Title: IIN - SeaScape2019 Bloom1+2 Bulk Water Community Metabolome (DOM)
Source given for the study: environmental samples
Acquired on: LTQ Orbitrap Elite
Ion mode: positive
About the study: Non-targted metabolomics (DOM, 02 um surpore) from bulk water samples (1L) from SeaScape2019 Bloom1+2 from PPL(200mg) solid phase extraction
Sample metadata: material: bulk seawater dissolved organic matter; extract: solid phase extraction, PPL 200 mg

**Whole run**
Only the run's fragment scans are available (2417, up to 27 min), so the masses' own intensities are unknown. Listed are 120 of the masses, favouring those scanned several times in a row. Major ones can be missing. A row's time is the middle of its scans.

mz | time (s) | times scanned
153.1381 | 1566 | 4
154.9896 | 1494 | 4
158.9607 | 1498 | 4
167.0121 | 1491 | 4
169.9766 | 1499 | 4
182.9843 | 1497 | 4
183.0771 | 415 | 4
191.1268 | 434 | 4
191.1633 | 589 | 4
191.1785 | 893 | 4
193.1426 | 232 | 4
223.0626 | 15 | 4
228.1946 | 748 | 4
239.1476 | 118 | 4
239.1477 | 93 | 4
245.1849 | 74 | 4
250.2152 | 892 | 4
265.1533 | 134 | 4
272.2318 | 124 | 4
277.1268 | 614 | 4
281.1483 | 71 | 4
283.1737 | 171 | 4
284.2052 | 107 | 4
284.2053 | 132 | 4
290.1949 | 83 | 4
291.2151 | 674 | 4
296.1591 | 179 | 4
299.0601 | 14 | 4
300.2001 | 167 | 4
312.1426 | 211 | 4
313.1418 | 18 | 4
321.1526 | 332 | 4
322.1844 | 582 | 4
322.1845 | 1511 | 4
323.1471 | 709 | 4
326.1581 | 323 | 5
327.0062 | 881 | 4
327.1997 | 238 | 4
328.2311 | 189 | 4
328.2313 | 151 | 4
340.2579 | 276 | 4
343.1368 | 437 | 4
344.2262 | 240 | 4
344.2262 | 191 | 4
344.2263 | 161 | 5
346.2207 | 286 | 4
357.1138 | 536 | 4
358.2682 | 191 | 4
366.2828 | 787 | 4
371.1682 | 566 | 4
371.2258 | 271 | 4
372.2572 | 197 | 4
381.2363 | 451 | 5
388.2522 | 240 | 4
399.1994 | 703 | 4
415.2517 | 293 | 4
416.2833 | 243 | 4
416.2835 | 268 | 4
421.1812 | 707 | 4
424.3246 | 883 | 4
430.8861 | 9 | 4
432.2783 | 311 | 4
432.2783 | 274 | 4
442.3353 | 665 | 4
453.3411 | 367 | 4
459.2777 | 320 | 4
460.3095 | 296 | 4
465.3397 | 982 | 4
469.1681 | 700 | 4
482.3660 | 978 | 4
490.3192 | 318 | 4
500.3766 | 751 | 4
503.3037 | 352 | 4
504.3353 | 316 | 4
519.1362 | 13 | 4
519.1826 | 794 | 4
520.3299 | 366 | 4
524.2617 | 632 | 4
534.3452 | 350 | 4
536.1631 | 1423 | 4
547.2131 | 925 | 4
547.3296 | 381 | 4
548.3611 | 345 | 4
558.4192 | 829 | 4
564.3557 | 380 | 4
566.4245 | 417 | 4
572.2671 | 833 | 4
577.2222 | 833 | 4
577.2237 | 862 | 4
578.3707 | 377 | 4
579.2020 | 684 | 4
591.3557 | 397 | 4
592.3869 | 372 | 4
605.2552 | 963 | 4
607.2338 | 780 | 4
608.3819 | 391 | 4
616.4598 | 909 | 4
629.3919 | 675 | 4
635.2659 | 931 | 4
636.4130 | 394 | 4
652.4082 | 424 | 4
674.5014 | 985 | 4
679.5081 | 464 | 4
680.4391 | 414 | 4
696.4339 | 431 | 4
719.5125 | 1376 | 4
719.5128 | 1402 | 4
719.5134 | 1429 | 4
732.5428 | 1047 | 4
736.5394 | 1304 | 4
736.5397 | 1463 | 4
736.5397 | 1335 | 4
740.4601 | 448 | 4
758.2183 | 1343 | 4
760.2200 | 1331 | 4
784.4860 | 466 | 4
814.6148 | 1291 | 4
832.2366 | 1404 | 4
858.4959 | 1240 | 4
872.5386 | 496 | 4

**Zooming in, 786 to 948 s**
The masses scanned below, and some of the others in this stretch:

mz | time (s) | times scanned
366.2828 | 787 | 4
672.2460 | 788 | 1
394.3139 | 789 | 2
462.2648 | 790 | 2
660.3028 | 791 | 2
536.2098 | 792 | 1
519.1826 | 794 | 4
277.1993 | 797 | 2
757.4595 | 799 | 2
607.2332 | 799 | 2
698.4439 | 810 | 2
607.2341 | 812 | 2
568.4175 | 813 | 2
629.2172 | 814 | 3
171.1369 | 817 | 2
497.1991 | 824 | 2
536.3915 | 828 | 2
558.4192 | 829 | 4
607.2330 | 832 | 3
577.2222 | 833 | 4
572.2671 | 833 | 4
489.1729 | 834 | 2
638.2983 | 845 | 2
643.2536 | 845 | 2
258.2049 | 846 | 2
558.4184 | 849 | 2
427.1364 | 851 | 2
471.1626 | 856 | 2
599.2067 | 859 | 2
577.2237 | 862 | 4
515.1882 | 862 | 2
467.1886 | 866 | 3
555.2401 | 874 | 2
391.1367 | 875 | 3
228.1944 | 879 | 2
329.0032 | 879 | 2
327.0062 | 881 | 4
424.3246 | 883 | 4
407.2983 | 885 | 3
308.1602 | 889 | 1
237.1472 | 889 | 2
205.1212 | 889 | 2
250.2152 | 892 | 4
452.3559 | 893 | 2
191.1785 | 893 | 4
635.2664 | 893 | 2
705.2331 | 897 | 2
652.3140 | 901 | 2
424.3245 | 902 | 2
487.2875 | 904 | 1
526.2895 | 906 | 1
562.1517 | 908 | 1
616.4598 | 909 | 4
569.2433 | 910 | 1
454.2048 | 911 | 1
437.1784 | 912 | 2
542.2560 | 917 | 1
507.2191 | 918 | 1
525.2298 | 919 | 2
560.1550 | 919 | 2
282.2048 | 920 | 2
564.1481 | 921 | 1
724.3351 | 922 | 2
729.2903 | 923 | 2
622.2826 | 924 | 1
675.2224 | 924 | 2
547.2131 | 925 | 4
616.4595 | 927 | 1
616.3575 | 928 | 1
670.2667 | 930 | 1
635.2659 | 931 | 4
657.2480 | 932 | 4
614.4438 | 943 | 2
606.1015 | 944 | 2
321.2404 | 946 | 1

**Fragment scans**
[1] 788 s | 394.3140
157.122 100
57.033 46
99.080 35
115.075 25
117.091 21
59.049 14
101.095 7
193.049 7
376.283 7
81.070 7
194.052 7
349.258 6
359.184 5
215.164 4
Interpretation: Likely formula C20H40O6 ([M+NH4]+, ion C20H44NO6+). (p = 0.94).
Assigned peaks:
  m/z 349.258 C18H37O6+ loss of C2H7N
  m/z 215.164 C12H23O3+
  m/z 157.122 C9H17O2+
  m/z 117.091 C6H13O2+
  m/z 115.075 C6H11O2+
  m/z 101.095 C6H13O+
  m/z 99.080 C6H11O+
  m/z 81.070 C6H9+
  m/z 59.049 C3H7O+
  m/z 57.033 C3H5O+
Chance of each structure for C20H40O6 [M+NH4]+:
  0.08 C=CCOCC(C)OCC(C)OCC(C)OCC(C)OCC(C)OCC (in silico)
  0.04 C=CCOC(C)COC(C)COC(C)COC(C)COC(C)COCC (in silico)
  0.88 not listed

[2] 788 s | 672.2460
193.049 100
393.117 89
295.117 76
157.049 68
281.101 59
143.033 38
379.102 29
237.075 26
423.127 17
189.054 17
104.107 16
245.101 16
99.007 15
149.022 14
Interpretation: Likely formula C30H38O16 ([M+NH4]+, ion C30H42NO16+). (p = 0.80).
Assigned peaks:
  m/z 423.127 C20H23O10+
  m/z 393.117 C19H21O9+
  m/z 379.102 C18H19O9+
  m/z 295.117 C15H19O6+
  m/z 281.101 C14H17O6+
  m/z 245.101 C11H17O6+
  m/z 237.075 C12H13O5+
  m/z 193.049 C10H9O4+
  m/z 189.054 C11H9O3+
  m/z 157.049 C7H9O4+
  m/z 149.022 C8H5O3+
  m/z 143.033 C6H7O4+
  m/z 99.007 C4H3O3+

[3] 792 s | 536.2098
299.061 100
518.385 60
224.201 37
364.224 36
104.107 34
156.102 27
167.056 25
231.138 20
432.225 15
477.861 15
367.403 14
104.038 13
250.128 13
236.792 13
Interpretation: Composition C26H34NO11+; not identified further. A better scan would help confirm this.

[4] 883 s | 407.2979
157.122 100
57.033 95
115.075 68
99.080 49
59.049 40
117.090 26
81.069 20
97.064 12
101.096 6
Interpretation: [M+H]+ of C21H42O7; best candidate, uncertain: C=CCOCC(C)OCC(C)OCC(C)OCC(C)OCC(C)OCC(C)O. (p = 0.54). Class: Organooxygen compounds.
Assigned peaks:
  m/z 157.122 C9H17O2+
  m/z 117.090 C6H13O2+
  m/z 115.075 C6H11O2+
  m/z 101.096 C6H13O+
  m/z 99.080 C6H11O+
  m/z 97.064 C6H9O+
  m/z 81.069 C6H9+
  m/z 59.049 C3H7O+
  m/z 57.033 C3H5O+
Chance of each structure for C21H42O7 [M+H]+:
  0.54 C=CCOCC(C)OCC(C)OCC(C)OCC(C)OCC(C)OCC(C)O
  0.46 not listed

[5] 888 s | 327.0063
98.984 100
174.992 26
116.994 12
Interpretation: Best ion formula, uncertain: C9H19Cl3O4P+. (p = 0.88) Class: Organic phosphoric acids and derivatives.

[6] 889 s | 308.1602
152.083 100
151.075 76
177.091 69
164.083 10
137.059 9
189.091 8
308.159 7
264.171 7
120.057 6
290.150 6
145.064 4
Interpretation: Fragments with one fitting formula: 151.075 C9H11O2+, 137.059 C8H9O2+.

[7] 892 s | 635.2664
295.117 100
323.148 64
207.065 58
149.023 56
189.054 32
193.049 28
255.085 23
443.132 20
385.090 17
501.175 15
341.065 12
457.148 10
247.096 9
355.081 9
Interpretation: Best ion formula, uncertain: C32H43O13+. Another ion of the same compound would help confirm this. (p = 0.82).
Assigned peaks:
  m/z 501.175 C26H29O10+
  m/z 457.148 C24H25O9+
  m/z 443.132 C23H23O9+
  m/z 385.090 C20H17O8+
  m/z 355.081 C19H15O7+
  m/z 341.065 C18H13O7+
  m/z 323.148 C17H23O6+
  m/z 295.117 C15H19O6+
  m/z 255.085 C12H15O6+
  m/z 247.096 C14H15O4+
  m/z 207.065 C11H11O4+
  m/z 193.049 C10H9O4+
  m/z 189.054 C11H9O3+
  m/z 149.023 C8H5O3+

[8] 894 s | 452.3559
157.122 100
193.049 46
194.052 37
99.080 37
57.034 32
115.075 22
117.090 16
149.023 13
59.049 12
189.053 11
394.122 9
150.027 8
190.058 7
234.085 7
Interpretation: Likely formula C23H46O7 ([M+NH4]+, ion C23H50NO7+). (p = 0.86). Class: Organooxygen compounds.
Assigned peaks:
  m/z 157.122 C9H17O2+
  m/z 117.090 C6H13O2+
  m/z 115.075 C6H11O2+
  m/z 99.080 C6H11O+
  m/z 59.049 C3H7O+
  m/z 57.034 C3H5O+

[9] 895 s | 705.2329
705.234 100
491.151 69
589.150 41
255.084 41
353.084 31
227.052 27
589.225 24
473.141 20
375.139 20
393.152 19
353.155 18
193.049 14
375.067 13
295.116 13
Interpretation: Likely formula C32H42O16 ([M+Na]+, ion C32H42NaO16+). (p = 0.79).
Assigned peaks:
  m/z 705.234 C32H42NaO16+ precursor
  m/z 589.150 C26H30NaO14+
  m/z 491.151 C22H28NaO11+
  m/z 473.141 C22H26NaO10+
  m/z 393.152 C20H25O8+
  m/z 375.139 C18H24NaO7+
  m/z 375.067 C16H16NaO9+
  m/z 353.155 C16H26NaO7+
  m/z 353.084 C14H18NaO9+
  m/z 295.116 C15H19O6+
  m/z 255.084 C10H16NaO6+
  m/z 227.052 C8H12NaO6+
  m/z 193.049 C10H9O4+

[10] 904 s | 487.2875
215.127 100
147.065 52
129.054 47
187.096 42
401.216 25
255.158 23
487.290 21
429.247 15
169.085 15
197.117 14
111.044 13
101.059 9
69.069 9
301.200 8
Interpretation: Likely formula C25H42O9 ([M+H]+, ion C25H43O9+). (p = 0.78).
Assigned peaks:
  m/z 487.290 C25H43O9+ precursor
  m/z 429.247 C22H37O8+ loss of C3H6O
  m/z 401.216 C20H33O8+ loss of C5H10O
  m/z 301.200 C16H29O5+
  m/z 255.158 C14H23O4+
  m/z 215.127 C11H19O4+
  m/z 197.117 C11H17O3+
  m/z 187.096 C9H15O4+
  m/z 169.085 C9H13O3+
  m/z 147.065 C6H11O4+
  m/z 129.054 C6H9O3+
  m/z 111.044 C6H7O2+
  m/z 101.059 C5H9O2+
  m/z 69.069 C5H9+

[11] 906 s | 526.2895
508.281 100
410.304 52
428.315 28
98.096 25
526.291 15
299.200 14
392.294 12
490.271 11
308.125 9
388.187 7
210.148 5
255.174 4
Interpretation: Likely formula C27H44NO7P ([M+H]+, ion C27H45NO7P+). (p = 0.73).
Assigned peaks:
  m/z 526.291 C27H45NO7P+ precursor
  m/z 508.281 C27H43NO6P+ loss of H2O
  m/z 490.271 C27H41NO5P+ loss of 2 H2O
  m/z 428.315 C27H42NO3+ loss of H3PO4
  m/z 388.187 C18H31NO6P+
  m/z 308.125 C12H23NO6P+
  m/z 299.200 C20H27O2+
  m/z 255.174 C18H23O+
  m/z 210.148 C12H20NO2+
  m/z 98.096 C6H12N+

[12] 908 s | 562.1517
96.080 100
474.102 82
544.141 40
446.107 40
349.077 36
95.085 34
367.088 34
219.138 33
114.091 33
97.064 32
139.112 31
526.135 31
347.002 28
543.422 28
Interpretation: Precursor loses H2O to 544.141. Fragments with one fitting formula: 114.091 C6H12NO+, 97.064 C6H9O+, 96.080 C6H10N+, 95.085 C7H11+.

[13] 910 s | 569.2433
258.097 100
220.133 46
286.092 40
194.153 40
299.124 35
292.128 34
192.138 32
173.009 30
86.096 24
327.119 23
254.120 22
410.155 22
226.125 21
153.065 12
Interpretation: Likely formula C26H40N4O6S2 ([M+H]+, ion C26H41N4O6S2+). (p = 0.78).
Assigned peaks:
  m/z 410.155 C19H28N3O3S2+
  m/z 299.124 C14H23N2OS2+
  m/z 292.128 C14H18N3O4+
  m/z 286.092 C13H20NO2S2+
  m/z 258.097 C12H20NOS2+
  m/z 254.120 C13H20NO2S+
  m/z 226.125 C12H20NOS+
  m/z 220.133 C13H18NO2+
  m/z 194.153 C12H20NO+
  m/z 192.138 C12H18NO+
  m/z 173.009 C7H9OS2+
  m/z 153.065 C7H9N2O2+
  m/z 86.096 C5H12N+

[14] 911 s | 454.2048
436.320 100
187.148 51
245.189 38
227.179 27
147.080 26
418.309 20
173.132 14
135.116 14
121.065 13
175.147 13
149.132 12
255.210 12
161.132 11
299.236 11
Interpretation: Composition C22H32NO9+; not identified further. Another ion of the same compound would help confirm this. (p = 0.92).
Assigned peaks:
  m/z 255.210 C19H27+
  m/z 245.189 C17H25O+
  m/z 227.179 C17H23+
  m/z 187.148 C14H19+
  m/z 175.147 C13H19+
  m/z 173.132 C13H17+
  m/z 161.132 C12H17+
  m/z 149.132 C11H17+
  m/z 147.080 C10H11O+
  m/z 135.116 C10H15+
  m/z 121.065 C8H9O+

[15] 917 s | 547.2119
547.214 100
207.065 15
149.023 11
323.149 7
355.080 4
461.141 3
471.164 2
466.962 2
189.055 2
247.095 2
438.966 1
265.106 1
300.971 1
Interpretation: Best ion formula, uncertain: C28H35O11+. (p = 0.58).
Assigned peaks:
  m/z 547.214 C28H35O11+ precursor
  m/z 471.164 C25H27O9+ loss of C3H8O2
  m/z 355.080 C19H15O7+
  m/z 323.149 C17H23O6+
  m/z 265.106 C14H17O5+
  m/z 247.095 C14H15O4+
  m/z 207.065 C11H11O4+
  m/z 189.055 C11H9O3+
  m/z 149.023 C8H5O3+

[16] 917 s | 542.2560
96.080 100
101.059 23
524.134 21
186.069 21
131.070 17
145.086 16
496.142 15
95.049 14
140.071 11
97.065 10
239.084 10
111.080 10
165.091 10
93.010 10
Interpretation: Fragments with one fitting formula: 140.071 C7H10NO2+, 111.080 C7H11O+, 101.059 C5H9O2+, 96.080 C6H10N+, 95.049 C6H7O+.

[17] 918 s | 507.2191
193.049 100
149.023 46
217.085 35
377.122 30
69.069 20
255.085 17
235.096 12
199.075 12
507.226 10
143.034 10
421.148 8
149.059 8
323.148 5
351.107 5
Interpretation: Likely formula C26H34O10 ([M+H]+, ion C26H35O10+). (p = 0.73).
Assigned peaks:
  m/z 507.226 C26H35O10+ precursor
  m/z 421.148 C21H25O9+ loss of C5H10O
  m/z 377.122 C19H21O8+
  m/z 351.107 C17H19O8+
  m/z 323.148 C17H23O6+
  m/z 255.085 C12H15O6+
  m/z 235.096 C13H15O4+
  m/z 217.085 C13H13O3+
  m/z 199.075 C13H11O2+
  m/z 193.049 C10H9O4+
  m/z 149.059 C9H9O2+
  m/z 149.023 C8H5O3+
  m/z 143.034 C6H7O4+
  m/z 69.069 C5H9+

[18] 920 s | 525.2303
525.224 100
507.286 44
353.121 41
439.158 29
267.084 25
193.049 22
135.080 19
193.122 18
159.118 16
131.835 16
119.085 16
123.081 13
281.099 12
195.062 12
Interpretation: Best ion formula, uncertain: C26H37O11+. Another ion of the same compound would help confirm this.

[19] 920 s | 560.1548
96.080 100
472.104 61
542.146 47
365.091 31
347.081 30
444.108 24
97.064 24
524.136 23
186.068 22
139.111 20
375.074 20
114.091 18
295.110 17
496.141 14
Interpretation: Precursor loses H2O to 542.146, 2 H2O to 524.136, CH2O2 + H2O to 496.141. Fragments with one fitting formula: 139.111 C9H15O+, 114.091 C6H12NO+, 97.064 C6H9O+, 96.080 C6H10N+. Ranked ion formulas (unconfirmed): C30H27ClN3O6+, score 0.12.

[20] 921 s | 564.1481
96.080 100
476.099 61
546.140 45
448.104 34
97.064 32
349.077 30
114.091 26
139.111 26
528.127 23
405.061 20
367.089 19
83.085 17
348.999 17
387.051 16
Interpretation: Precursor loses H2O to 546.140, 2 H2O to 528.127. Fragments with one fitting formula: 139.111 C9H15O+, 114.091 C6H12NO+, 97.064 C6H9O+, 96.080 C6H10N+, 83.085 C6H11+.

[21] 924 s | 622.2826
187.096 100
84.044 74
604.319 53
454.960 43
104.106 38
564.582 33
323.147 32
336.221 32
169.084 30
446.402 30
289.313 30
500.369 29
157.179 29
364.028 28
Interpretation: Best ion formula, uncertain: C31H44NO12+. A better scan would help confirm this.

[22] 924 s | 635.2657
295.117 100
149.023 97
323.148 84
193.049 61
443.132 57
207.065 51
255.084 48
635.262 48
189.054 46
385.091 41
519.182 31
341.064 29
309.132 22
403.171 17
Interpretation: Best ion formula, uncertain: C32H43O13+. Another ion of the same compound would help confirm this. (p = 0.52).
Assigned peaks:
  m/z 635.262 C32H43O13+ precursor
  m/z 443.132 C23H23O9+
  m/z 385.091 C20H17O8+
  m/z 341.064 C18H13O7+
  m/z 323.148 C17H23O6+
  m/z 309.132 C16H21O6+
  m/z 295.117 C15H19O6+
  m/z 207.065 C11H11O4+
  m/z 193.049 C10H9O4+
  m/z 189.054 C11H9O3+
  m/z 149.023 C8H5O3+

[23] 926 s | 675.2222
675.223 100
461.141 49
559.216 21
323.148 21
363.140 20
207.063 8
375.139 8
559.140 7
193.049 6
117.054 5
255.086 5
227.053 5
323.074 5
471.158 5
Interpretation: Likely formula C31H40O15 ([M+Na]+, ion C31H40NaO15+). (p = 0.86).
Assigned peaks:
  m/z 675.223 C31H40NaO15+ precursor
  m/z 559.216 C29H35O11+
  m/z 559.140 C25H28NaO13+
  m/z 461.141 C21H26NaO10+
  m/z 363.140 C17H24NaO7+
  m/z 323.148 C17H23O6+
  m/z 227.053 C8H12NaO6+
  m/z 193.049 C10H9O4+
  m/z 117.054 C5H9O3+

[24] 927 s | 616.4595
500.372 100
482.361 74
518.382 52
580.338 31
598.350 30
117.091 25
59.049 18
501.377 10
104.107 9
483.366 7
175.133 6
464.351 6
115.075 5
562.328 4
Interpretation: Composition C30H66NO11+; not identified further.

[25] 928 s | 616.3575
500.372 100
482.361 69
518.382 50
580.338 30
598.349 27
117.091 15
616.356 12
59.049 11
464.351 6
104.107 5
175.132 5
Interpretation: Precursor loses H2O to 598.349, 2 H2O to 580.338, H3PO4 to 518.382. Fragments with one fitting formula: 117.091 C6H13O2+, 104.107 C5H14NO+, 59.049 C3H7O+. Ranked ion formulas (unconfirmed): C33H55KNO7+, score 0.16; C32H55ClNO8+, score 0.12.

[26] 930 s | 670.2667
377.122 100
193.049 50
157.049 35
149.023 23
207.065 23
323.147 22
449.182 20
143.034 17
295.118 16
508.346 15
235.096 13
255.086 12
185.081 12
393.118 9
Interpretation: Likely formula C31H40O15 ([M+NH4]+, ion C31H44NO15+). (p = 0.79).
Assigned peaks:
  m/z 393.118 C19H21O9+
  m/z 377.122 C19H21O8+
  m/z 323.147 C17H23O6+
  m/z 255.086 C12H15O6+
  m/z 235.096 C13H15O4+
  m/z 207.065 C11H11O4+
  m/z 193.049 C10H9O4+
  m/z 185.081 C9H13O4+
  m/z 157.049 C7H9O4+
  m/z 149.023 C8H5O3+
  m/z 143.034 C6H7O4+

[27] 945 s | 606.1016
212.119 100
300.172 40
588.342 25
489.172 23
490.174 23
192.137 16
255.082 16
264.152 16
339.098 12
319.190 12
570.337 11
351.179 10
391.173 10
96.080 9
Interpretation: Fragments with one fitting formula: 96.080 C6H10N+.

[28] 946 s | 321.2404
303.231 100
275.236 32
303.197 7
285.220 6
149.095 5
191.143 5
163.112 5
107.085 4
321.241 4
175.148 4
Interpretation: Tentatively 12,15-Epoxy-13,14-dimethyloctadeca-12,14,16-trienoic acid, CC=Cc1oc(CCCCCCCCCCC(=O)O)c(C)c1C or a related isomer (C20H32O3, [M+H]+). (p = 0.56).
Assigned peaks:
  m/z 321.241 C20H33O3+ precursor
  m/z 303.231 C20H31O2+ loss of H2O
  m/z 285.220 C20H29O+ loss of 2 H2O
  m/z 275.236 C19H31O+ loss of CH2O2
  m/z 191.143 C13H19O+
  m/z 175.148 C13H19+
  m/z 163.112 C11H15O+
  m/z 149.095 C10H13O+
  m/z 107.085 C8H11+

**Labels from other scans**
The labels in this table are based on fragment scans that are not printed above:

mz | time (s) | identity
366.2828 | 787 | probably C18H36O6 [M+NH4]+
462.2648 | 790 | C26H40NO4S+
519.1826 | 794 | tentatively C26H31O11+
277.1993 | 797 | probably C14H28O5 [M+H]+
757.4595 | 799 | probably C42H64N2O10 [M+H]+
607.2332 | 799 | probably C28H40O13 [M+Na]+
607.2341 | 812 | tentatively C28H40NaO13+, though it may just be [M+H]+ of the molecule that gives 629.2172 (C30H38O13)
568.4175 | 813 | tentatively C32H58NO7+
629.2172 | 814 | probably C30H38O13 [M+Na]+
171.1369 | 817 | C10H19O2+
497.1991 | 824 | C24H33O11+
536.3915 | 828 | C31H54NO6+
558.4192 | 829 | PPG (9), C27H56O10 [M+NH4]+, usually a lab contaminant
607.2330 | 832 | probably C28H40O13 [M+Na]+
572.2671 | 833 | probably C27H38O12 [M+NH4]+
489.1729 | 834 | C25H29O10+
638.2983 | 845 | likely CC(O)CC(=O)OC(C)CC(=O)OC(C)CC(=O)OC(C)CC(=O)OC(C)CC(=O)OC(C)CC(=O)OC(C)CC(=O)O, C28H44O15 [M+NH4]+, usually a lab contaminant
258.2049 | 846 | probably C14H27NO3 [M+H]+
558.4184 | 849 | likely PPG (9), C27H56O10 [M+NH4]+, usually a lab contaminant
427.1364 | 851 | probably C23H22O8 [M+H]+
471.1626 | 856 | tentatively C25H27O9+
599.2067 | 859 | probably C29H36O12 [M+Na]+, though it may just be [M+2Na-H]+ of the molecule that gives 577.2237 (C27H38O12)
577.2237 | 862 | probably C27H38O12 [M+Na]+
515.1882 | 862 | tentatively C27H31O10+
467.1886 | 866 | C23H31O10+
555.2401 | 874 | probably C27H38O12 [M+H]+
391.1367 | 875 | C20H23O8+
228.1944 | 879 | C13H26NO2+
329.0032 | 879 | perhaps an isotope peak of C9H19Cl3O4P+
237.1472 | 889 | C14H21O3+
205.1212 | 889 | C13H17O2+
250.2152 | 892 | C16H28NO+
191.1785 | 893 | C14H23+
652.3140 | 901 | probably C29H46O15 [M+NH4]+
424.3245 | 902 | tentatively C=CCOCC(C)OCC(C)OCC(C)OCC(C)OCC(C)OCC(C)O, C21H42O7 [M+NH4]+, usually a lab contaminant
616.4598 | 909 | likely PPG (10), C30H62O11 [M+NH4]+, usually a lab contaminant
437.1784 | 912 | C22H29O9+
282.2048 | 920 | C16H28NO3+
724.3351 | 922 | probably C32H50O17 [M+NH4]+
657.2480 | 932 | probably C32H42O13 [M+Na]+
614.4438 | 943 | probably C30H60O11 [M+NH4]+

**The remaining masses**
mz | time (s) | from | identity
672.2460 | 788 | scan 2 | probably C30H38O16 [M+NH4]+
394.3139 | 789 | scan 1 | probably C20H40O6 [M+NH4]+
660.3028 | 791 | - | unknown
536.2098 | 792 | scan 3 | probably C26H34NO11+
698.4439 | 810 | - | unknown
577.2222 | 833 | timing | probably [M+Na]+ of the molecule that gives 572.2671 (C27H38O12)
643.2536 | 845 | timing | probably [M+Na]+ of the molecule that gives 638.2983 (C28H44O15), usually a lab contaminant
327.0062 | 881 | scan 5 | tentatively C9H19Cl3O4P+
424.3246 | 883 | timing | probably [M+NH4]+ of the molecule that gives 407.2983 (tentatively C=CCOCC(C)OCC(C)OCC(C)OCC(C)OCC(C)OCC(C)O), usually a lab contaminant
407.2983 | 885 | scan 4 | tentatively C=CCOCC(C)OCC(C)OCC(C)OCC(C)OCC(C)OCC(C)O, C21H42O7 [M+H]+, usually a lab contaminant
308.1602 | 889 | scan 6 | unknown
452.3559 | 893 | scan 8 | probably C23H46O7 [M+NH4]+
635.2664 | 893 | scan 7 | tentatively C32H43O13+
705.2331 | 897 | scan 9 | probably C32H42O16 [M+Na]+
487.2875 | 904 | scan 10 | probably C25H42O9 [M+H]+
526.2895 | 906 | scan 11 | probably C27H44NO7P [M+H]+
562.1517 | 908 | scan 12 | unknown
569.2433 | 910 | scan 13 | probably C26H40N4O6S2 [M+H]+
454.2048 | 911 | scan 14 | probably C22H32NO9+
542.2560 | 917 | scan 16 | unknown
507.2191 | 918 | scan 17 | probably C26H34O10 [M+H]+
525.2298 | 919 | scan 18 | tentatively C26H37O11+
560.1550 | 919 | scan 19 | unknown
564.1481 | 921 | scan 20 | unknown
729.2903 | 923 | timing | probably [M+Na]+ of the molecule that gives 724.3351 (C32H50O17)
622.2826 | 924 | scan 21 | tentatively C31H44NO12+
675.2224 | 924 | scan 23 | probably C31H40O15 [M+Na]+
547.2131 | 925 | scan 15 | tentatively C28H35O11+
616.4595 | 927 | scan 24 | probably C30H66NO11+
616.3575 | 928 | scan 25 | unknown
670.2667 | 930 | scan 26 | probably C31H40O15 [M+NH4]+
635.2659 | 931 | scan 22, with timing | probably [M+H]+ of the molecule that gives 657.2480 (C32H42O13)
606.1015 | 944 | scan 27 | unknown
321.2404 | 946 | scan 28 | tentatively 12,15-Epoxy-13,14-dimethyloctadeca-12,14,16-trienoic acid or an isomer, C20H32O3 [M+H]+

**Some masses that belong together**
- At 833 s, 2 masses probably come from one molecule, C27H38O12: 572.2671 [M+NH4]+ and 577.2222 [M+Na]+.
- At 845 s, 2 masses probably come from one molecule, likely CC(O)CC(=O)OC(C)CC(=O)OC(C)CC(=O)OC(C)CC(=O)OC(C)CC(=O)OC(C)CC(=O)OC(C)CC(=O)O (C28H44O15), usually a lab contaminant: 638.2983 [M+NH4]+ and 643.2536 [M+Na]+.
- At 885 s, 2 masses probably come from one molecule, tentatively C=CCOCC(C)OCC(C)OCC(C)OCC(C)OCC(C)OCC(C)O (C21H42O7), usually a lab contaminant: 407.2983 [M+H]+ and 424.3246 [M+NH4]+.
- At 922 s, 2 masses probably come from one molecule, C32H50O17: 724.3351 [M+NH4]+ and 729.2903 [M+Na]+.
- At 932 s, 2 masses probably come from one molecule, C32H42O13: 657.2480 [M+Na]+ and 635.2659 [M+H]+.